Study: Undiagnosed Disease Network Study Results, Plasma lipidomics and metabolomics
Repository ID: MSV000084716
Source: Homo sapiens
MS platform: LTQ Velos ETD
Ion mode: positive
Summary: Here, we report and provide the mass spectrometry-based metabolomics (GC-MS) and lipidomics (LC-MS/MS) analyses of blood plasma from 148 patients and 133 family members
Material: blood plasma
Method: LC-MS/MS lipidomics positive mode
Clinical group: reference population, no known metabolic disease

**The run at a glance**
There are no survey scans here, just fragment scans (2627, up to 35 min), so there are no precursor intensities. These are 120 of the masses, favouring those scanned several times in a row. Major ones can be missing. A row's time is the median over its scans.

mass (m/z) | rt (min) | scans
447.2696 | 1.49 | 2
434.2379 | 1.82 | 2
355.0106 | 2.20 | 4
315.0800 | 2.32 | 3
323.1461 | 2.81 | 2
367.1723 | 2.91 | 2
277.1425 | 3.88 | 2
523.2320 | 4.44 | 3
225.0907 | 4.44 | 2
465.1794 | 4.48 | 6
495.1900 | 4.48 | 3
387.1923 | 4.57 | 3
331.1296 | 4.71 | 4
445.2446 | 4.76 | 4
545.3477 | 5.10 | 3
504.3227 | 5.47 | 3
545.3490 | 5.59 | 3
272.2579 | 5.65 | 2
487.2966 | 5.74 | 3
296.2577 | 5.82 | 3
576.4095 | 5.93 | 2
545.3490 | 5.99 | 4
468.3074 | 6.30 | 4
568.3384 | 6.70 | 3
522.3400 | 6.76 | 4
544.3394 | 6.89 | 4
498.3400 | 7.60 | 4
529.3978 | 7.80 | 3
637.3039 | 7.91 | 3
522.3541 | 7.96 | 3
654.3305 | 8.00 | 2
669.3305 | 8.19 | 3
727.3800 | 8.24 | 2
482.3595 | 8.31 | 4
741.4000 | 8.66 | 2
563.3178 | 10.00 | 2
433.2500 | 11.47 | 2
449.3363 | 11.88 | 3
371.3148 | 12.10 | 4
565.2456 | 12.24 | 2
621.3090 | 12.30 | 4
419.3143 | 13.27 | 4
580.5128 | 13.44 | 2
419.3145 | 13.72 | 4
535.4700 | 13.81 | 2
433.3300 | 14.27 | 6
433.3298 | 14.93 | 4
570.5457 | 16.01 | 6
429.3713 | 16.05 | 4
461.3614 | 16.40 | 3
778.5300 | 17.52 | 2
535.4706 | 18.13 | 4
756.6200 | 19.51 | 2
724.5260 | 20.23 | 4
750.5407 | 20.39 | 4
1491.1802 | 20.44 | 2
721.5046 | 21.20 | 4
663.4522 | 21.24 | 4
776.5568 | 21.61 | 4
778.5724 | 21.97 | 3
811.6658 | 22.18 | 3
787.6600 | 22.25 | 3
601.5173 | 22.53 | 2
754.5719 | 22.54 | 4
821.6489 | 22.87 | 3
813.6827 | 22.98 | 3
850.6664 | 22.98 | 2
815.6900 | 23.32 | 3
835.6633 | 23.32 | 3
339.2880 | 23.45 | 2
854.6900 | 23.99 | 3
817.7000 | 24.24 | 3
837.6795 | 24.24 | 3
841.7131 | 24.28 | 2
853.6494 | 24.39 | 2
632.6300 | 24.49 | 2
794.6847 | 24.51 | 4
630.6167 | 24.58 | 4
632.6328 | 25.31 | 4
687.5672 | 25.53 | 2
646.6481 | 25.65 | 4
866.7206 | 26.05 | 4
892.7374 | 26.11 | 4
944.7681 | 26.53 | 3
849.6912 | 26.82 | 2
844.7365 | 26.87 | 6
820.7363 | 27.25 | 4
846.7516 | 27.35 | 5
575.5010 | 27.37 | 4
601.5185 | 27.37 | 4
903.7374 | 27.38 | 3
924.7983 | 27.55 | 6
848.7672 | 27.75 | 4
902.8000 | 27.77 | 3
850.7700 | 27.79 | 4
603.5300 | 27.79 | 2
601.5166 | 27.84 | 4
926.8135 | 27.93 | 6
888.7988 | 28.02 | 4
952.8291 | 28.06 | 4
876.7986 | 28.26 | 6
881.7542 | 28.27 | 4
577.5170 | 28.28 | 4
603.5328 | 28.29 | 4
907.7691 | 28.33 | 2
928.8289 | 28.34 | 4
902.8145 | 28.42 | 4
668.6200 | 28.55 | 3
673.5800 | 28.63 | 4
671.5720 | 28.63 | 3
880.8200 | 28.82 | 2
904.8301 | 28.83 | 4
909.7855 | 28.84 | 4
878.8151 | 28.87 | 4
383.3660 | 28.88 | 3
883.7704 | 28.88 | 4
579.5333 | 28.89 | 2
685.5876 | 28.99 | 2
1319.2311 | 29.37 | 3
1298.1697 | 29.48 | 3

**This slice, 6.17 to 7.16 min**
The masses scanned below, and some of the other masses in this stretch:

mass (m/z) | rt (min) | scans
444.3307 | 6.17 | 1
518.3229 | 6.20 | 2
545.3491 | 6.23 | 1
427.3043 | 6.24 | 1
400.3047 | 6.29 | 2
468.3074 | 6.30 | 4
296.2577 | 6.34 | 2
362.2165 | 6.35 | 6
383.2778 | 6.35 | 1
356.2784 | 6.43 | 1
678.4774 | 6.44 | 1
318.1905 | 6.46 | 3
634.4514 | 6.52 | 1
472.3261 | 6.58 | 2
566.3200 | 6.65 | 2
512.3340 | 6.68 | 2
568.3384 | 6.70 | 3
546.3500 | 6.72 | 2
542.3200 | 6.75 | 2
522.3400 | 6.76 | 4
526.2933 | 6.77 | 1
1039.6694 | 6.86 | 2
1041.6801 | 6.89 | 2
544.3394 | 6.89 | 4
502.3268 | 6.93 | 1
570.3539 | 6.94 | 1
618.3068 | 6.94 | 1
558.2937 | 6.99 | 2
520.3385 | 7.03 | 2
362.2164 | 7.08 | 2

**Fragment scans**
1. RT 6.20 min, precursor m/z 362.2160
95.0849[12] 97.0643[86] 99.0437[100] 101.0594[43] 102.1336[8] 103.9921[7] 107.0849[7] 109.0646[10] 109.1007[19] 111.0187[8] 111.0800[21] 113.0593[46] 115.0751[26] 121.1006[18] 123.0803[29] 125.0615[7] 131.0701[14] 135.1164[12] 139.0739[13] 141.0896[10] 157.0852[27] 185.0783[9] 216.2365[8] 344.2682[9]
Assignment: Likely formula C17H28O7 ([M+NH4]+, ion C17H32NO7+).
Peak formulas, by exact mass: m/z 157.0852 C8H13O3+; m/z 135.1164 C10H15+; m/z 131.0701 C6H11O3+; m/z 123.0803 C8H11O+; m/z 121.1006 C9H13+; m/z 115.0751 C6H11O2+; m/z 113.0593 C6H9O2+; m/z 111.0800 C7H11O+; m/z 109.1007 C8H13+; m/z 109.0646 C7H9O+; m/z 107.0849 C8H11+; m/z 101.0594 C5H9O2+; m/z 99.0437 C5H7O2+; m/z 97.0643 C6H9O+; m/z 95.0849 C7H11+

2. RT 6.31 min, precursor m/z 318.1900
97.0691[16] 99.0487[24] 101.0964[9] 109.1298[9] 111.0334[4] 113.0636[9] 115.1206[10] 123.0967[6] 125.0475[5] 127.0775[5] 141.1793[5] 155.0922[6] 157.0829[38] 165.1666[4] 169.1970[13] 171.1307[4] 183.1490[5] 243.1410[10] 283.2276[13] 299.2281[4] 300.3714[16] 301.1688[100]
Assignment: The ion is C15H28NO6+. A better scan would help confirm this. Some main peaks are unassigned, so the spectrum may be mixed.

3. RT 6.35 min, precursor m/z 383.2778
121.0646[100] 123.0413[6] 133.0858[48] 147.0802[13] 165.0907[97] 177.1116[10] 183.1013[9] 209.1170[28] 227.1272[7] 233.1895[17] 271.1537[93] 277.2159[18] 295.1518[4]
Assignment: [M+H]+ of C22H38O5, probably Triton X-45(n=4), CC(C)(C)CC(C)(C)c1ccc(OCCOCCOCCOCCO)cc1. Class: Benzene and substituted derivatives.
Ranked candidates for C22H38O5 [M+H]+: Triton X-45(n=4), CC(C)(C)CC(C)(C)c1ccc(OCCOCCOCCOCCO)cc1 (74%); other (26%)
Peak formulas, by exact mass: m/z 277.2159 C18H29O2+ (*CCOCCOc1ccc(C(C)(C)CC(C)(C)C)cc1); m/z 271.1537 C14H23O5+ (*c1ccc(OCCOCCOCCOCCO)cc1); m/z 233.1895 C16H25O+ (*CCOc1ccc(C(C)(C)CC(C)(C)C)cc1); m/z 227.1272 C12H19O4+ loss of C10H20O; m/z 209.1170 C12H17O3+ loss of C10H22O2; m/z 183.1013 C10H15O3+; m/z 165.0907 C10H13O2+; m/z 147.0802 C10H11O+; m/z 121.0646 C8H9O+

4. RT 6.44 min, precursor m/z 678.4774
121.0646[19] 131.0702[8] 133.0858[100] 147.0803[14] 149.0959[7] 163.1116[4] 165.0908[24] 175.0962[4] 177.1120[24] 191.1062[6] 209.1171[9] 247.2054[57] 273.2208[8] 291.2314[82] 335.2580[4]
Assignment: [M+NH4]+ of C35H64O11; a weak lead is CCCCCCCCCc1ccc(OCCOCCOCCOCCOCCOCCOCCOCCOCCOCCO)cc1 or something close to it. Class: Phenol ethers.
Ranked candidates for C35H64O11 [M+NH4]+: CCCCCCCCCc1ccc(OCCOCCOCCOCCOCCOCCOCCOCCOCCOCCO)cc1 (34%); CC(C)CC(C)CC(C)c1ccc(OCCOCCOCCOCCOCCOCCOCCOCCOCCOCCO)cc1 (6%); CCC(C)CCC(CC)c1ccc(OCCOCCOCCOCCOCCOCCOCCOCCOCCOCCO)cc1 (6%); CCCCCCC(C)(C)c1ccc(OCCOCCOCCOCCOCCOCCOCCOCCOCCOCCO)cc1 (4%); CC(C)CCCCCCc1ccc(OCCOCCOCCOCCOCCOCCOCCOCCOCCOCCO)cc1 (3%); other (47%)
Peak formulas, by exact mass: m/z 335.2580 C21H35O3+; m/z 291.2314 C19H31O2+; m/z 273.2208 C19H29O+; m/z 247.2054 C17H27O+; m/z 209.1171 C12H17O3+; m/z 191.1062 C12H15O2+; m/z 177.1120 C8H17O4+; m/z 175.0962 C8H15O4+; m/z 165.0908 C10H13O2+; m/z 163.1116 C11H15O+; m/z 149.0959 C10H13O+; m/z 147.0803 C10H11O+; m/z 133.0858 C6H13O3+; m/z 131.0702 C6H11O3+; m/z 121.0646 C8H9O+

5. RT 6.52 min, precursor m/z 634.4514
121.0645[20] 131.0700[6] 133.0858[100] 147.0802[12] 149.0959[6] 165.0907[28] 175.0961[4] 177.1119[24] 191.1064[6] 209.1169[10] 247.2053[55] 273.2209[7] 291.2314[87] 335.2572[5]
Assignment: Tentatively Nonoxynol-9, CCCCCCCCCc1ccc(OCCOCCOCCOCCOCCOCCOCCOCCOCCO)cc1 (C33H60O10, [M+NH4]+). Class: Phenol ethers.
Ranked candidates for C33H60O10 [M+NH4]+: Nonoxynol-9, CCCCCCCCCc1ccc(OCCOCCOCCOCCOCCOCCOCCOCCOCCO)cc1 (52%); CCC(C)CCC(CC)c1ccc(OCCOCCOCCOCCOCCOCCOCCOCCOCCO)cc1 (7%); CCC(C)CC(C)(CC)c1ccc(OCCOCCOCCOCCOCCOCCOCCOCCOCCO)cc1 (6%); CCCCCCC(C)(C)c1ccc(OCCOCCOCCOCCOCCOCCOCCOCCOCCO)cc1 (5%); other (30%)
Peak formulas, by exact mass: m/z 335.2572 C21H35O3+; m/z 291.2314 C19H31O2+; m/z 273.2209 C19H29O+; m/z 247.2053 C17H27O+; m/z 209.1169 C12H17O3+; m/z 191.1064 C12H15O2+; m/z 177.1119 C8H17O4+; m/z 175.0961 C8H15O4+; m/z 165.0907 C10H13O2+; m/z 149.0959 C10H13O+; m/z 147.0802 C10H11O+; m/z 133.0858 C6H13O3+; m/z 131.0700 C6H11O3+; m/z 121.0645 C8H9O+

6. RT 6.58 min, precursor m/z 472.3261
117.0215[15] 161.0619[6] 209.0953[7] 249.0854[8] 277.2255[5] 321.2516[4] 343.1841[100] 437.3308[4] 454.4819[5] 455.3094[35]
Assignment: The ion is C25H46NO7+. A better scan would help confirm this. Some main peaks are unassigned, so the spectrum may be mixed.

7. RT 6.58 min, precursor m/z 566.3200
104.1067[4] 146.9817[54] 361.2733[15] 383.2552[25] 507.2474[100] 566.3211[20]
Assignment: Likely the lipid LPC 20:4 (C28H50NO7P, [M+Na]+).
Peak formulas, by exact mass: m/z 566.3211 C28H50NNaO7P+ precursor; m/z 507.2474 C25H41NaO7P+ loss of C3H9N; m/z 361.2733 C23H37O3+; m/z 146.9817 C2H5NaO4P+; m/z 104.1067 C5H14NO+

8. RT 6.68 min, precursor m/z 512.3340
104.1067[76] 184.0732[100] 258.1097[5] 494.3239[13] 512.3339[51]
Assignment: Tentatively the lipid LPC 16:0;O (C24H50NO8P, [M+H]+).
Peak formulas, by exact mass: m/z 512.3339 C24H51NO8P+ precursor; m/z 494.3239 C24H49NO7P+ loss of H2O; m/z 258.1097 C8H21NO6P+; m/z 184.0732 C5H15NO4P+; m/z 104.1067 C5H14NO+

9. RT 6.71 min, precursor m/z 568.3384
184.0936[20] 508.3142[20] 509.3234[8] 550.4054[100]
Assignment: The ion is C30H51NO7P+. A better scan would help confirm this. Some main peaks are unassigned, so the spectrum may be mixed.

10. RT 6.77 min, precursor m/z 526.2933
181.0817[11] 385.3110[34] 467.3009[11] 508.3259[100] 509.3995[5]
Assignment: Tentative composition C30H36N7O2+. A better scan would help confirm this.

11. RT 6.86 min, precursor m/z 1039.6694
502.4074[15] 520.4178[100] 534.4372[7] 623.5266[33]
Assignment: Tentative composition C52H101N2O14P2+. A better scan would help confirm this. Some main peaks are unassigned, so the spectrum may be mixed.

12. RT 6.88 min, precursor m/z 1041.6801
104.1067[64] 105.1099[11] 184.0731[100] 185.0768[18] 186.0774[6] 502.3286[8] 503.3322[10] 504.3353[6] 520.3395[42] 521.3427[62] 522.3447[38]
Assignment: Tentative composition C52H101N2O14P2+. What was isolated is the M+2 isotope of that ion.

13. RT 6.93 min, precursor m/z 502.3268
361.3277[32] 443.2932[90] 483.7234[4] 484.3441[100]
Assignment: Tentative composition C26H49NO6P+. A better scan would help confirm this.

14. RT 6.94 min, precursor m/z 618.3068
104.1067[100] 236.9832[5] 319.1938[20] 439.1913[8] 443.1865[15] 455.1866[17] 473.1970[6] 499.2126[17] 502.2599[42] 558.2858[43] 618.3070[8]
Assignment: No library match. Formula: undetermined. Losses from the precursor: C2H4O2 to 558.2858. By mass alone: 104.1067 C5H14NO+.

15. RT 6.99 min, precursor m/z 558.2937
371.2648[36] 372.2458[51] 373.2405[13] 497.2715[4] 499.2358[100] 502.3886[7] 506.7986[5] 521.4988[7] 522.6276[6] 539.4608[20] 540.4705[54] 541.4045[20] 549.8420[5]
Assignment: Tentative composition C26H50KNO7P+. Another ion of the same compound would help confirm this. Some main peaks are unassigned, so the spectrum may be mixed.

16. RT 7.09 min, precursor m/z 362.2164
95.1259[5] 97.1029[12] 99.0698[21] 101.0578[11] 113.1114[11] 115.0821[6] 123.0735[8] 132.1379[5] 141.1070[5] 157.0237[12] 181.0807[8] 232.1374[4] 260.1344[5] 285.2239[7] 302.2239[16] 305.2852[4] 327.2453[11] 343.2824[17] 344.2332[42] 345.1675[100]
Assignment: The ion is C17H32NO7+. A better scan would help confirm this. Some main peaks are unassigned, so the spectrum may be mixed.

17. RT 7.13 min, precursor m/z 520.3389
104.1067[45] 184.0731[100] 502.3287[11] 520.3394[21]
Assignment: Lipid: LPC 18:2 (C26H50NO7P, [M+H]+). Double-bond position and branching are not determined.
Peak formulas, by exact mass: m/z 520.3394 C26H51NO7P+ precursor; m/z 502.3287 C26H49NO6P+ loss of H2O; m/z 184.0731 C5H15NO4P+; m/z 104.1067 C5H14NO+

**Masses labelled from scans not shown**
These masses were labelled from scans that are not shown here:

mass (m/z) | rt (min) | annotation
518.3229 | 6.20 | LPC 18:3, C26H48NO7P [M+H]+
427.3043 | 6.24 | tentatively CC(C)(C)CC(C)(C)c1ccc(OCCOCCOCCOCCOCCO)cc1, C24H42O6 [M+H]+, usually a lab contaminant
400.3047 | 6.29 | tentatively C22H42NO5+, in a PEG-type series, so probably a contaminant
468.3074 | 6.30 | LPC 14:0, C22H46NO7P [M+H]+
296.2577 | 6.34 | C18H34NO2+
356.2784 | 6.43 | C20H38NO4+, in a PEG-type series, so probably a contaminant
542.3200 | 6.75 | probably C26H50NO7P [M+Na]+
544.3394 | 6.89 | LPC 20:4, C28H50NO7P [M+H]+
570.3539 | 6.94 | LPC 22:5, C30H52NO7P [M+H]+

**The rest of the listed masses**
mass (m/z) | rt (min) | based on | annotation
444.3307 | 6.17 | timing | probably [M+NH4]+ of the molecule that gives 427.3043 (tentatively CC(C)(C)CC(C)(C)c1ccc(OCCOCCOCCOCCOCCO)cc1), usually a lab contaminant
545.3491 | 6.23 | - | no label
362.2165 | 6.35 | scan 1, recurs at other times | probably C17H28O7 [M+NH4]+ (perhaps background, or a peak's tail)
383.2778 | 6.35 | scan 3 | likely Triton X-45(n=4), C22H38O5 [M+H]+, usually a lab contaminant
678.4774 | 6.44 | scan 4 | tentatively CCCCCCCCCc1ccc(OCCOCCOCCOCCOCCOCCOCCOCCOCCOCCO)cc1 or an isomer, C35H64O11 [M+NH4]+, usually a lab contaminant
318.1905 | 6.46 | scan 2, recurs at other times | probably C15H28NO6+ (the spectrum may be mixed) (perhaps background, or a peak's tail)
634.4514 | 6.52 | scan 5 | tentatively Nonoxynol-9, C33H60O10 [M+NH4]+, usually a lab contaminant
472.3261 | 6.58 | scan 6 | probably C25H46NO7+ (the spectrum may be mixed)
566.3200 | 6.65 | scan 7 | likely LPC 20:4, C28H50NO7P [M+Na]+
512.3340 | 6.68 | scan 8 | tentatively LPC 16:0;O, C24H50NO8P [M+H]+
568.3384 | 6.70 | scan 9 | probably C30H51NO7P+ (the spectrum may be mixed)
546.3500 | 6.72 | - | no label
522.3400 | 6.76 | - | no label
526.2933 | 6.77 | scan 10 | tentatively C30H36N7O2+
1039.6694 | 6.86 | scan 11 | tentatively C52H101N2O14P2+ (the spectrum may be mixed)
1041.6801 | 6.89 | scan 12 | perhaps an isotope peak of C52H101N2O14P2+
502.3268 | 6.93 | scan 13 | tentatively C26H49NO6P+
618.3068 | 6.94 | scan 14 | no label
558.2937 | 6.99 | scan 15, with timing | probably [M+K]+ of the molecule that gives 520.3385 (LPC 18:2)
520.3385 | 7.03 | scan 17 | LPC 18:2, C26H50NO7P [M+H]+
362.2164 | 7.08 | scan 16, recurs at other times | probably C17H32NO7+ (the spectrum may be mixed) (perhaps background, or a peak's tail)

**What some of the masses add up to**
- At 6.24 min, 2 masses probably come from one molecule, tentatively CC(C)(C)CC(C)(C)c1ccc(OCCOCCOCCOCCOCCO)cc1 (C24H42O6), usually a lab contaminant: 427.3043 [M+H]+ and 444.3307 [M+NH4]+.
- At 7.03 min, 2 masses probably come from one molecule, LPC 18:2 (C26H50NO7P): 520.3385 [M+H]+ and 558.2937 [M+K]+.